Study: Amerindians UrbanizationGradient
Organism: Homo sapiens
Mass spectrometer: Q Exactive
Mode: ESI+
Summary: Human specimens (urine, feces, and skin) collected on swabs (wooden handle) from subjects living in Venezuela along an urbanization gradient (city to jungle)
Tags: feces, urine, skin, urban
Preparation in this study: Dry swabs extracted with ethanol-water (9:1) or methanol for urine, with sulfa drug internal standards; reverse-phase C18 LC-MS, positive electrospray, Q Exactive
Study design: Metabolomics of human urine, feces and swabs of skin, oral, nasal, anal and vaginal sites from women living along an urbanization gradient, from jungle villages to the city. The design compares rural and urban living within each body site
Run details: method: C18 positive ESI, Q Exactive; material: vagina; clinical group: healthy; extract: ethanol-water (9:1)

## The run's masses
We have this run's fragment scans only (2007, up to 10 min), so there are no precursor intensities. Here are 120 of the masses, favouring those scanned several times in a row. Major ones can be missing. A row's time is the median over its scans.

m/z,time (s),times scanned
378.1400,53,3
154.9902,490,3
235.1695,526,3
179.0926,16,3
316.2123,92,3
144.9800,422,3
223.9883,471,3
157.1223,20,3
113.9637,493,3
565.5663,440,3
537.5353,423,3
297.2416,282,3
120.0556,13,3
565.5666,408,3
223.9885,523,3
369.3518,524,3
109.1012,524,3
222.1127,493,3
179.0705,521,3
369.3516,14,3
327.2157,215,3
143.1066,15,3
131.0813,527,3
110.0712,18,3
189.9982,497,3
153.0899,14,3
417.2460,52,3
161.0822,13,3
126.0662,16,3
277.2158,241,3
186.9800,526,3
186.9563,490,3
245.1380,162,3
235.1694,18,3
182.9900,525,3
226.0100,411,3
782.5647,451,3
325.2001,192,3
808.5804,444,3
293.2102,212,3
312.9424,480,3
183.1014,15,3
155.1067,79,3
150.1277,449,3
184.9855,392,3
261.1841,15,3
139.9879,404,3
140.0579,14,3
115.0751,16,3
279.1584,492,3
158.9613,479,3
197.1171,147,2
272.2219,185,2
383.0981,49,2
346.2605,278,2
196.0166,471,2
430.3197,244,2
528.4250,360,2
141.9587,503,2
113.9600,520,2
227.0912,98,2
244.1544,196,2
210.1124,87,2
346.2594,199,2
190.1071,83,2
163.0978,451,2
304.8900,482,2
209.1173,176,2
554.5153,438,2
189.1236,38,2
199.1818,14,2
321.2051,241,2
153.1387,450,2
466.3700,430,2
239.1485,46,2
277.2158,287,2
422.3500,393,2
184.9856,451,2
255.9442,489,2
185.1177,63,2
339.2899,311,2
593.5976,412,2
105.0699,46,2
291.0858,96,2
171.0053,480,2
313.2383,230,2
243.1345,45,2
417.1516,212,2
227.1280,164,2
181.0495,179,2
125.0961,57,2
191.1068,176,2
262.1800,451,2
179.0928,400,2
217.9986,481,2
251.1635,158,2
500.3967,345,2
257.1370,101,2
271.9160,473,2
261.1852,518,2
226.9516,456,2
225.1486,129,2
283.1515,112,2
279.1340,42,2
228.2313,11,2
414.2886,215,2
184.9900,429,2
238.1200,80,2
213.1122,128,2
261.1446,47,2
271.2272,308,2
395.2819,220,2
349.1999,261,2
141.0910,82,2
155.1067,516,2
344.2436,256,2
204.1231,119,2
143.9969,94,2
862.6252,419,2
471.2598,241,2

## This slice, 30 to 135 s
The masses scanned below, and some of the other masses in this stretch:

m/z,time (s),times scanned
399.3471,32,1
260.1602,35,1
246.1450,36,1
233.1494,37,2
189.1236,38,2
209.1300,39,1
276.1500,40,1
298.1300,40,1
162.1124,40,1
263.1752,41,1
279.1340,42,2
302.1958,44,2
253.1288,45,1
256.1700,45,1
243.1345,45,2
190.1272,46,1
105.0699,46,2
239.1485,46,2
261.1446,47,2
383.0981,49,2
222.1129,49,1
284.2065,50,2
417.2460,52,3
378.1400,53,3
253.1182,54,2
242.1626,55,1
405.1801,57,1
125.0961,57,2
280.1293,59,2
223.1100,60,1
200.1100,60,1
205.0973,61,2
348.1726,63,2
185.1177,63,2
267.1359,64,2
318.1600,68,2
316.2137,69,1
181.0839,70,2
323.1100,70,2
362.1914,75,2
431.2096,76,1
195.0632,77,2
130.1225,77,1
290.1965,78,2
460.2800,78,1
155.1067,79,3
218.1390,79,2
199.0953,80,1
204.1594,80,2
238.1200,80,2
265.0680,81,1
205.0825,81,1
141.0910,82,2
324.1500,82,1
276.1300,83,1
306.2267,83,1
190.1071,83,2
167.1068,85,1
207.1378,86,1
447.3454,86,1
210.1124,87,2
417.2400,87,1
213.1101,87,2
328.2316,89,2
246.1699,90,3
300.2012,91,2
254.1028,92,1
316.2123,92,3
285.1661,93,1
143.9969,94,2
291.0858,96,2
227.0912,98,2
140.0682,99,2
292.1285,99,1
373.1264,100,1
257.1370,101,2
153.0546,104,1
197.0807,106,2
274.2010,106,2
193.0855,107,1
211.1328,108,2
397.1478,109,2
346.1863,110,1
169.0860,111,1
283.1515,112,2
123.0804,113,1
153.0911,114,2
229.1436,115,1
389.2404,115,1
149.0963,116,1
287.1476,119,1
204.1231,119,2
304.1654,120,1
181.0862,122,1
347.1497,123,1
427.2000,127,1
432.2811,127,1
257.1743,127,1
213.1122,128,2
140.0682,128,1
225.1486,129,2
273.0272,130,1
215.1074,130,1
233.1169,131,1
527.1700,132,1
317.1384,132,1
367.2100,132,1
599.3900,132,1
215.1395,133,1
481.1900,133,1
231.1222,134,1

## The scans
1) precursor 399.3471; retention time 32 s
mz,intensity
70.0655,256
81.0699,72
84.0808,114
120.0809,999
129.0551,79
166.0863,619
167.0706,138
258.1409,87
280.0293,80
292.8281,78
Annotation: Fragments with one fitting formula: 129.0551 C6H9O3+, 120.0809 C8H10N+, 84.0808 C5H10N+, 81.0699 C6H9+, 70.0655 C4H8N+. No formula scored well. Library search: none.

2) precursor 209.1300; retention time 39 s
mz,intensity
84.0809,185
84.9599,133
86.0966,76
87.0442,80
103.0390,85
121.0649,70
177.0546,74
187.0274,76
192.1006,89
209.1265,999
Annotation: Fragments with one fitting formula: 87.0442 C4H7O2+, 86.0966 C5H12N+, 84.0809 C5H10N+. No formula scored well. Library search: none.

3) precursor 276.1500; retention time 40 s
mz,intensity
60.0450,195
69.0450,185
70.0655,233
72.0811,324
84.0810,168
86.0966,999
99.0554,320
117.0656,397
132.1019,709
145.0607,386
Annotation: Fragments with one fitting formula: 117.0656 C4H9N2O2+, 99.0554 C4H7N2O+, 86.0966 C5H12N+, 84.0810 C5H10N+, 72.0811 C4H10N+, 70.0655 C4H8N+, 69.0450 C3H5N2+, 60.0450 C2H6NO+. No formula scored well. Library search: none.

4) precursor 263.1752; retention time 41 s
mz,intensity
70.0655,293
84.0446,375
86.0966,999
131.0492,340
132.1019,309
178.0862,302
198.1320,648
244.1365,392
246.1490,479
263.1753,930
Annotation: Tentative composition C15H23N2O2+.
Peak formulas, by exact mass: 70.0655 C4H8N+; 84.0446 C4H6NO+; 86.0966 C5H12N+; 131.0492 C9H7O+; 132.1019 C6H14NO2+; 178.0862 C10H12NO2+ loss of C5H11N; 246.1490 C15H20NO2+ loss of NH3; 263.1753 precursor

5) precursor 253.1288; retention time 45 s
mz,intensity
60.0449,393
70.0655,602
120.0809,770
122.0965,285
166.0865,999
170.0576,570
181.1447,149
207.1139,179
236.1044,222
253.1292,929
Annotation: Candidate ion formulas, none certain: C11H17N4O3+, score 0.82. If right, neutral C11H16N4O3, [M+H]+. If C11H17N4O3+: peaks explained: 236.1044 C11H14N3O3+, 181.1447 C9H17N4+, 166.0865 C9H12NO2+, 122.0965 C8H12N+, 120.0809 C8H10N+, 70.0655 C4H8N+, 60.0449 C2H6NO+. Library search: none.

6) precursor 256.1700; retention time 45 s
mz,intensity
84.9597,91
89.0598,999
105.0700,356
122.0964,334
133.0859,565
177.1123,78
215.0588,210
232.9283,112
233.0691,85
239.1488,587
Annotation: Tentative composition C17H22NO+. The call may need more than this one scan. Much of the strong signal is not assigned to this ion.

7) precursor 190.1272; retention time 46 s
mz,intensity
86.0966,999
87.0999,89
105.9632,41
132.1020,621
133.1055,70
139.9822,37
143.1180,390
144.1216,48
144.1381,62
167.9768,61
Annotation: Ion C8H17N2O3+, likely [M+H]+ of C8H16N2O3; structure open. Class: Carboxylic acids and derivatives. What was isolated is the M+1 isotope of that ion.

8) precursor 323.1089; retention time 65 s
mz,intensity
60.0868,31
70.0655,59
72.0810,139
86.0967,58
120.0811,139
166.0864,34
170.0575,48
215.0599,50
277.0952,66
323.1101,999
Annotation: Fragments with one fitting formula: 120.0811 C8H10N+, 86.0967 C5H12N+, 72.0810 C4H10N+, 70.0655 C4H8N+. No formula scored well. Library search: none.

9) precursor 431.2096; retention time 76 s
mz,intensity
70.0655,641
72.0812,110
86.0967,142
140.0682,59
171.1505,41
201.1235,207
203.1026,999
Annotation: Fragments with one fitting formula: 86.0967 C5H12N+, 72.0812 C4H10N+, 70.0655 C4H8N+. No formula scored well. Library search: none.

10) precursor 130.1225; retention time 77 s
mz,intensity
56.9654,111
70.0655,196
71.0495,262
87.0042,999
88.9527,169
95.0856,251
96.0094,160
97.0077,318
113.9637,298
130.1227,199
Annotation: Ion C7H16NO+, likely [M+H]+ of C7H15NO; structure open. Much of the strong signal is not assigned to this ion.

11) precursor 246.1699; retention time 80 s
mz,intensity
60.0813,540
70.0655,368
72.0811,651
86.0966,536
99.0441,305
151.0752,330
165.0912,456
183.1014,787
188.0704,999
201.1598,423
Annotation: Tentative composition C12H24NO4+.
Peak formulas, by exact mass: 60.0813 C3H10N+; 70.0655 C4H8N+; 72.0811 C4H10N+; 86.0966 C5H12N+; 99.0441 C5H7O2+; 151.0752 C9H11O2+; 165.0912 C10H13O2+; 183.1014 C10H15O3+

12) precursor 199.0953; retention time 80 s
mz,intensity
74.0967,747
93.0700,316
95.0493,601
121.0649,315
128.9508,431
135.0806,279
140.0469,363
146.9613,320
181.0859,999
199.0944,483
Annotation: Ion C10H15O4+, likely [M+H]+ of C10H14O4; structure open. This scan alone may not settle the call.
Peak formulas, by exact mass: 93.0700 C7H9+; 95.0493 C6H7O+; 121.0649 C8H9O+ loss of C2H6O3; 135.0806 C9H11O+ loss of CH2O2 + H2O; 140.0469 C7H8O3+•; 181.0859 C10H13O3+ loss of H2O; 199.0944 precursor
Chance of each structure for C10H14O4 [M+H]+: 1-(2-methyl-5-oxooxolan-2-yl)pentane-1,4-dione, CC(=O)CCC(=O)C1(C)CCC(=O)O1 0.21; something else 0.79

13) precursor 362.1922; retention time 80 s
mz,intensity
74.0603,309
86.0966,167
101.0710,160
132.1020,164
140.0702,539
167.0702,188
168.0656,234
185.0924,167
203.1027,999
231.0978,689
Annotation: Ion C15H28N3O7+, likely [M+H]+ of C15H27N3O7; structure open. Class: Polypeptides.
Peak formulas, by exact mass: 74.0603 C3H8NO+; 86.0966 C5H12N+; 101.0710 C4H9N2O+; 132.1020 C6H14NO2+; 140.0702 C7H10NO2+; 167.0702 C9H11O3+; 168.0656 C8H10NO3+; 185.0924 C8H13N2O3+; 203.1027 C8H15N2O4+; 231.0978 C9H15N2O5+
Chance of each structure for C15H27N3O7 [M+H]+: Thr-Glu-Leu, CC(C)CC(NC(=O)C(CCC(=O)O)NC(=O)C(N)C(C)O)C(=O)O 0.25; Thr-Glu-Ile, CCC(C)C(NC(=O)C(CCC(=O)O)NC(=O)C(N)C(C)O)C(=O)O 0.09; something else 0.66

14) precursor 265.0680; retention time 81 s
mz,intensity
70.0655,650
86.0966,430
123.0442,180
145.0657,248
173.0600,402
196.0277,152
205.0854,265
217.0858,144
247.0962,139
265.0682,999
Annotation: Fragments with one fitting formula: 123.0442 C7H7O2+, 86.0966 C5H12N+. No formula scored well. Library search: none.

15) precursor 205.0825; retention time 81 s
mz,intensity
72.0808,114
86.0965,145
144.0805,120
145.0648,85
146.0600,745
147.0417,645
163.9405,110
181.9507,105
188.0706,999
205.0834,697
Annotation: Fragments with one fitting formula: 72.0808 C4H10N+. No formula scored well. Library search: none.

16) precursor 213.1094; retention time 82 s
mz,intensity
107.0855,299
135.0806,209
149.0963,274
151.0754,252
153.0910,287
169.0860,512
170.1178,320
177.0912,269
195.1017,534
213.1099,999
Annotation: No formula scored well. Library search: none.

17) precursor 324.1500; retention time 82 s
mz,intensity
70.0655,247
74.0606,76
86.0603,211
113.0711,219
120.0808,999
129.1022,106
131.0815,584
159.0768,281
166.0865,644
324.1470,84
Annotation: Fragments with one fitting formula: 159.0768 C6H11N2O3+, 131.0815 C5H11N2O2+, 120.0808 C8H10N+, 113.0711 C5H9N2O+, 86.0603 C4H8NO+, 74.0606 C3H8NO+, 70.0655 C4H8N+. No formula scored well. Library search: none.

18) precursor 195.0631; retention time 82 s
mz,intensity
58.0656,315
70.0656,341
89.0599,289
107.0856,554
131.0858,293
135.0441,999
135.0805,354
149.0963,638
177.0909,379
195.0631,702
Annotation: Fragments with one fitting formula: 89.0599 C4H9O2+, 58.0656 C3H8N+. No formula scored well. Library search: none.

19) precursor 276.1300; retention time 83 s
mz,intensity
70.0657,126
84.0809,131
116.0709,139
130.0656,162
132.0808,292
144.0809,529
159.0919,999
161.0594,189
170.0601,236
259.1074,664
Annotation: Fragments with one fitting formula: 132.0808 C9H10N+, 70.0657 C4H8N+. No formula scored well. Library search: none.

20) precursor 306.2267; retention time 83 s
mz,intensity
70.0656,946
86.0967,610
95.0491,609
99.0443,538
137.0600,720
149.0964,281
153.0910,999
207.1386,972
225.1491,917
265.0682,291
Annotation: Tentative composition C15H32NO5+. This scan alone may not settle the call.
Peak formulas, by exact mass: 95.0491 C6H7O+; 99.0443 C5H7O2+; 137.0600 C8H9O2+; 149.0964 C10H13O+; 153.0910 C9H13O2+; 207.1386 C13H19O2+; 225.1491 C13H21O3+

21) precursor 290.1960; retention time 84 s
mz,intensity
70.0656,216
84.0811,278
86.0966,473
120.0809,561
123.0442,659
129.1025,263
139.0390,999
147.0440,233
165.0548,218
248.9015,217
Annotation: Tentative composition C14H28NO5+. The call may need more than this one scan.
Peak formulas, by exact mass: 123.0442 C7H7O2+; 139.0390 C7H7O3+; 147.0440 C9H7O2+

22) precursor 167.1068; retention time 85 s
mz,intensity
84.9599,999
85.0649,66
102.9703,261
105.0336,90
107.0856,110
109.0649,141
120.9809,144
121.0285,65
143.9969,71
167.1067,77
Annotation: Ion C10H15O2+, likely [M+H]+ of C10H14O2; structure open. Much of the strong signal is not assigned to this ion.

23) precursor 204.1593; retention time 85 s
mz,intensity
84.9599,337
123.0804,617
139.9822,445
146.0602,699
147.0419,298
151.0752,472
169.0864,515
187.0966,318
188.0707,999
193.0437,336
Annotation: Tentative composition C10H22NO3+. Much of the strong signal is not assigned to this ion.

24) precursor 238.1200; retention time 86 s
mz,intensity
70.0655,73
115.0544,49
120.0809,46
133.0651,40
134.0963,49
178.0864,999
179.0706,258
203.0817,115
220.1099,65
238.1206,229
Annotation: Ion C11H16N3O3+, likely [M+H]+ of C11H15N3O3; structure open.
Peak formulas, by exact mass: 70.0655 C4H8N+; 115.0544 C9H7+; 120.0809 C8H10N+; 134.0963 C9H12N+; 178.0864 C10H12NO2+ loss of CH4N2O; 179.0706 C10H11O3+ loss of CH5N3; 203.0817 C11H11N2O2+ loss of H2O + NH3; 238.1206 precursor

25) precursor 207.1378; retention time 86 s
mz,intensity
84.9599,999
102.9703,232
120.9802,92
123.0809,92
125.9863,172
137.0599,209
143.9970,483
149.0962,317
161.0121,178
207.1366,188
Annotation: The ion is C13H19O2+. This scan alone may not settle the call. Much of the strong signal is not assigned to this ion.

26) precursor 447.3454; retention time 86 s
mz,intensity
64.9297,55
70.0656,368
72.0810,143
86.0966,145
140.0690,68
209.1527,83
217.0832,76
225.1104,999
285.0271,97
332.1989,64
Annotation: Fragments with one fitting formula: 86.0966 C5H12N+, 72.0810 C4H10N+, 70.0656 C4H8N+. No formula scored well. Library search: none.

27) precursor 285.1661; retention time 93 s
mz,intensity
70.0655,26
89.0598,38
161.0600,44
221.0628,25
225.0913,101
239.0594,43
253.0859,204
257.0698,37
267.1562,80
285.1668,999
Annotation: Mass differences fit H2O to 267.1562. Fragments with one fitting formula: 89.0598 C4H9O2+, 70.0655 C4H8N+. No formula scored well. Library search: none.

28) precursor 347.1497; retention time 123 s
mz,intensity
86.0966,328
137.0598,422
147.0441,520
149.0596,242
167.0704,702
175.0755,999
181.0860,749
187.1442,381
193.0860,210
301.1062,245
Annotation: Fragments with one fitting formula: 86.0966 C5H12N+. No formula scored well. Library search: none.

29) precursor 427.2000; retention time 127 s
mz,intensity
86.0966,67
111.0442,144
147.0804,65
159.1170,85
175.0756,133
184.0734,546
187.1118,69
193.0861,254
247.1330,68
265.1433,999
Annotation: Likely calcium adduct ion: CaC18H33N3O6+.

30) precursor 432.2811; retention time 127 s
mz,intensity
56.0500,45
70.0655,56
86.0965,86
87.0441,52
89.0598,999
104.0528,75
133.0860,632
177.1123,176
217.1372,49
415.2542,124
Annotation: [M+NH4]+ of C18H38O10, probably Nonaethylene glycol, OCCOCCOCCOCCOCCOCCOCCOCCOCCO. Class: Organooxygen compounds.
Peak formulas, by exact mass: 87.0441 C4H7O2+; 89.0598 C4H9O2+; 133.0860 C6H13O3+; 177.1123 C8H17O4+; 415.2542 C18H39O10+ loss of NH3
Chance of each structure for C18H38O10 [M+NH4]+: Nonaethylene glycol, OCCOCCOCCOCCOCCOCCOCCOCCOCCO 0.86; something else 0.14

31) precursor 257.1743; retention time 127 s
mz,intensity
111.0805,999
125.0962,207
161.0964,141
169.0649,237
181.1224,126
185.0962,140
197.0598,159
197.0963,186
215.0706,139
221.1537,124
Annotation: Tentative composition C14H25O4+.
Peak formulas, by exact mass: 111.0805 C7H11O+; 125.0962 C8H13O+; 161.0964 C11H13O+; 181.1224 C11H17O2+ loss of C3H8O2; 221.1537 C14H21O2+ loss of 2 H2O

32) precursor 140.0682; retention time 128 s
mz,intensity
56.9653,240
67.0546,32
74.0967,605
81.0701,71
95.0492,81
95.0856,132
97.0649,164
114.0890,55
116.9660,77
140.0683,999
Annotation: Tentative composition C5H11NNaO2+. The call may need more than this one scan. Much of the strong signal is not assigned to this ion.

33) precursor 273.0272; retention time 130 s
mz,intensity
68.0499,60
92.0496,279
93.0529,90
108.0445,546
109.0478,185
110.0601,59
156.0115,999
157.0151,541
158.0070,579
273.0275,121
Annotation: Fragments with one fitting formula: 92.0496 C6H6N+, 68.0499 C4H6N+. No formula scored well. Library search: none.

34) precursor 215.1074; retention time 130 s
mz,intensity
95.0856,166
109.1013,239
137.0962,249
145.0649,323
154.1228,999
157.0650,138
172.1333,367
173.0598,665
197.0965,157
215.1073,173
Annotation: The ion is C14H15O2+.

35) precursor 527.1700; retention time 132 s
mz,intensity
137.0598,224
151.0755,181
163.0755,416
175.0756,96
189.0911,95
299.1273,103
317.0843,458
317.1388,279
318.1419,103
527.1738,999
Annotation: No formula scored well. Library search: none.

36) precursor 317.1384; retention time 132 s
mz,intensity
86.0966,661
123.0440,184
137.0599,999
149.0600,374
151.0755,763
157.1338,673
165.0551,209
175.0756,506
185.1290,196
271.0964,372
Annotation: Mass differences fit C2H6O to 271.0964. Fragments with one fitting formula: 157.1338 C8H17N2O+, 86.0966 C5H12N+. No formula scored well. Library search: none.

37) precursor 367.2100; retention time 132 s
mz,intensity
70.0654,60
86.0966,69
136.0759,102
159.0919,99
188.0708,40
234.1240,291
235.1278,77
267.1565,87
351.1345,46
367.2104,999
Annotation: Fragments with one fitting formula: 159.0919 C10H11N2+, 136.0759 C8H10NO+, 86.0966 C5H12N+, 70.0654 C4H8N+. Candidate ion formulas, none certain: C16H27N6O4+, score 0.18. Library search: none.

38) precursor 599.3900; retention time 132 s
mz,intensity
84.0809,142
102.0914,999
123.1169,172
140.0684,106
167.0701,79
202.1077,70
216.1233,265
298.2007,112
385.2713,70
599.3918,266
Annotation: Fragments with one fitting formula: 123.1169 C9H15+, 102.0914 C5H12NO+, 84.0809 C5H10N+. Candidate ion formulas, none certain: C31H55N2O9+, score 0.39. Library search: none.

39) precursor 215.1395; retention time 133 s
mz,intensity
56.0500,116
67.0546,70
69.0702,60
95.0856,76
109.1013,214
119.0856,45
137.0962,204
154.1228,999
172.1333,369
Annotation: [M+H]+ of C10H18N2O3, probably Dethiobiotin, CC1NC(=O)NC1CCCCCC(=O)O.
Peak formulas, by exact mass: 56.0500 C3H6N+; 67.0546 C5H7+; 69.0702 C5H9+; 95.0856 C7H11+; 109.1013 C8H13+; 119.0856 C9H11+; 137.0962 C9H13O+ loss of CH6N2O2; 154.1228 C9H16NO+ loss of CH3NO2; 172.1333 C9H18NO2+ loss of HNCO
Chance of each structure for C10H18N2O3 [M+H]+: Dethiobiotin, CC1NC(=O)NC1CCCCCC(=O)O 0.78; something else 0.22

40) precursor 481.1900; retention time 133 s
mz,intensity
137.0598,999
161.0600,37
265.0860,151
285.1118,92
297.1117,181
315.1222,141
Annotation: Candidate ion formulas, none certain: C25H29N4O4S+, score 0.09. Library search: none.

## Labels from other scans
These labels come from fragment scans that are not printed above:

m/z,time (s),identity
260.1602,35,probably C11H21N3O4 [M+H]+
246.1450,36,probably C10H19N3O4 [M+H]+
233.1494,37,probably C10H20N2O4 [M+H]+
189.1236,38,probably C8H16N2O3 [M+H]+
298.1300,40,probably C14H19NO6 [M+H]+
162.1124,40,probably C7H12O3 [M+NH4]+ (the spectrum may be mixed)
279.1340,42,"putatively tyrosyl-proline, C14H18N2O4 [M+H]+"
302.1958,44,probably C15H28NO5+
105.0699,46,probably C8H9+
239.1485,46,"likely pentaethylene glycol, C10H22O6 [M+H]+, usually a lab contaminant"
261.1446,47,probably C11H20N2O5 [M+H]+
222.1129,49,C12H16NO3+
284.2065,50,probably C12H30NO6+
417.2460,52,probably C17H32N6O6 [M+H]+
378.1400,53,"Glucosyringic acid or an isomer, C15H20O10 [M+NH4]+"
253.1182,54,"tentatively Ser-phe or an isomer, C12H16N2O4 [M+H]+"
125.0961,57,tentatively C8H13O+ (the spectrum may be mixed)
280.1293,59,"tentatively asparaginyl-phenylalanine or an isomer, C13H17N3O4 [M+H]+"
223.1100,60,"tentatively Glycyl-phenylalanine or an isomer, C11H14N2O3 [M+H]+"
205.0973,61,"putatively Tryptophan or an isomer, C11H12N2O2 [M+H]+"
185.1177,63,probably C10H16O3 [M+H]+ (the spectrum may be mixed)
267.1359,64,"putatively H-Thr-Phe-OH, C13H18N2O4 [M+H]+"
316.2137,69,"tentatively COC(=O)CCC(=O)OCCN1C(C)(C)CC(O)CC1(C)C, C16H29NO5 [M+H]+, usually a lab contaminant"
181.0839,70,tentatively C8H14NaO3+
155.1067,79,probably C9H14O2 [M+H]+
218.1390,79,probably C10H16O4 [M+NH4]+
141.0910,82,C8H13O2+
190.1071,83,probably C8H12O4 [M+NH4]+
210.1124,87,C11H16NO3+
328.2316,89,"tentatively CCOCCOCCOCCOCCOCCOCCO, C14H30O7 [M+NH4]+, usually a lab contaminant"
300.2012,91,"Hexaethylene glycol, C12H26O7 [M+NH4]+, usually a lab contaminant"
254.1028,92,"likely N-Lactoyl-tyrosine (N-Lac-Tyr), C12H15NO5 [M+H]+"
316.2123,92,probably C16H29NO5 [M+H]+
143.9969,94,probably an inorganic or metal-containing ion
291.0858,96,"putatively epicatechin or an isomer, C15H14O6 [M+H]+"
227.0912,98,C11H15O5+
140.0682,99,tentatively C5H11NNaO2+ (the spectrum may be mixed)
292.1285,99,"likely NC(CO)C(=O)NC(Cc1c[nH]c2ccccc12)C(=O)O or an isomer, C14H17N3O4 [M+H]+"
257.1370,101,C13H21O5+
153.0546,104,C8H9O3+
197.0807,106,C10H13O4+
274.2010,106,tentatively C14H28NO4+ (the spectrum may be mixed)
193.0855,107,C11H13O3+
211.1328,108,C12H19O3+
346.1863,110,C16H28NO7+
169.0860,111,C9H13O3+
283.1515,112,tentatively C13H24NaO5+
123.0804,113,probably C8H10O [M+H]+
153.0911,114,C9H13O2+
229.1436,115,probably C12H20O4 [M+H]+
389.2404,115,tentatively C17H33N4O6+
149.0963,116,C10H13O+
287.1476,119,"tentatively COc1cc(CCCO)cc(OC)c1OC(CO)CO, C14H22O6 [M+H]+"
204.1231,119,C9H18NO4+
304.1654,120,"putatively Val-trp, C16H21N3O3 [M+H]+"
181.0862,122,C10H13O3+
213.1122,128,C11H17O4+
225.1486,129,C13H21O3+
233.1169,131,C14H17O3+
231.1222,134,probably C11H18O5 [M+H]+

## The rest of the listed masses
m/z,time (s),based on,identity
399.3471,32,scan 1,unlabelled
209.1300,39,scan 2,unlabelled
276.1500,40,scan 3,unlabelled
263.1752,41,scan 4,tentatively C15H23N2O2+
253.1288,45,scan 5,unlabelled
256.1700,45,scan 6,tentatively C17H22NO+ (the spectrum may be mixed)
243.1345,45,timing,probably [M+H-H2O]+ of the molecule that gives 261.1446 (C11H20N2O5)
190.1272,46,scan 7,perhaps an isotope peak of C8H17N2O3+
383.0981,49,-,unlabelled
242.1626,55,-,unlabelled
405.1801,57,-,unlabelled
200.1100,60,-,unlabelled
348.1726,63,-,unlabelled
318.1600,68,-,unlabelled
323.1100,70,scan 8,unlabelled
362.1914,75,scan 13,probably C15H27N3O7 [M+H]+
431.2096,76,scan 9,unlabelled
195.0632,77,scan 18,unlabelled
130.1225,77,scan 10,probably C7H15NO [M+H]+ (the spectrum may be mixed)
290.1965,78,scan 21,tentatively C14H28NO5+
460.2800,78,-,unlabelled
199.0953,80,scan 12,probably C10H14O4 [M+H]+
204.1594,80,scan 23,tentatively C10H22NO3+ (the spectrum may be mixed)
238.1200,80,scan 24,probably C11H15N3O3 [M+H]+
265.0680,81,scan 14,unlabelled
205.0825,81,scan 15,unlabelled
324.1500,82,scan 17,unlabelled
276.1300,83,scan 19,unlabelled
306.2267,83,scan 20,tentatively C15H32NO5+
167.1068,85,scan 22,probably C10H14O2 [M+H]+ (the spectrum may be mixed)
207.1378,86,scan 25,probably C13H19O2+ (the spectrum may be mixed)
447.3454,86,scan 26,unlabelled
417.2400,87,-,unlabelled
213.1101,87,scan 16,unlabelled
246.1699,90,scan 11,tentatively C12H24NO4+
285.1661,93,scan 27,unlabelled
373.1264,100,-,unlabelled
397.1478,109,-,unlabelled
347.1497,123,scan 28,unlabelled
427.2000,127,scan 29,probably a calcium adduct ion
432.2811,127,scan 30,"likely Nonaethylene glycol, C18H38O10 [M+NH4]+, usually a lab contaminant"
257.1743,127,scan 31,tentatively C14H25O4+
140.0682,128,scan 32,tentatively C5H11NNaO2+ (the spectrum may be mixed)
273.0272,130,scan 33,unlabelled
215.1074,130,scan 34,probably C14H15O2+
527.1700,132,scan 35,unlabelled
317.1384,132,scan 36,unlabelled
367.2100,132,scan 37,unlabelled
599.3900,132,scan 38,unlabelled
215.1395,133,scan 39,"likely Dethiobiotin, C10H18N2O3 [M+H]+"
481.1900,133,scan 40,unlabelled

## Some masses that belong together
- At 47 s, 2 masses probably come from one molecule, C11H20N2O5: 261.1446 [M+H]+ and 243.1345 [M+H-H2O]+.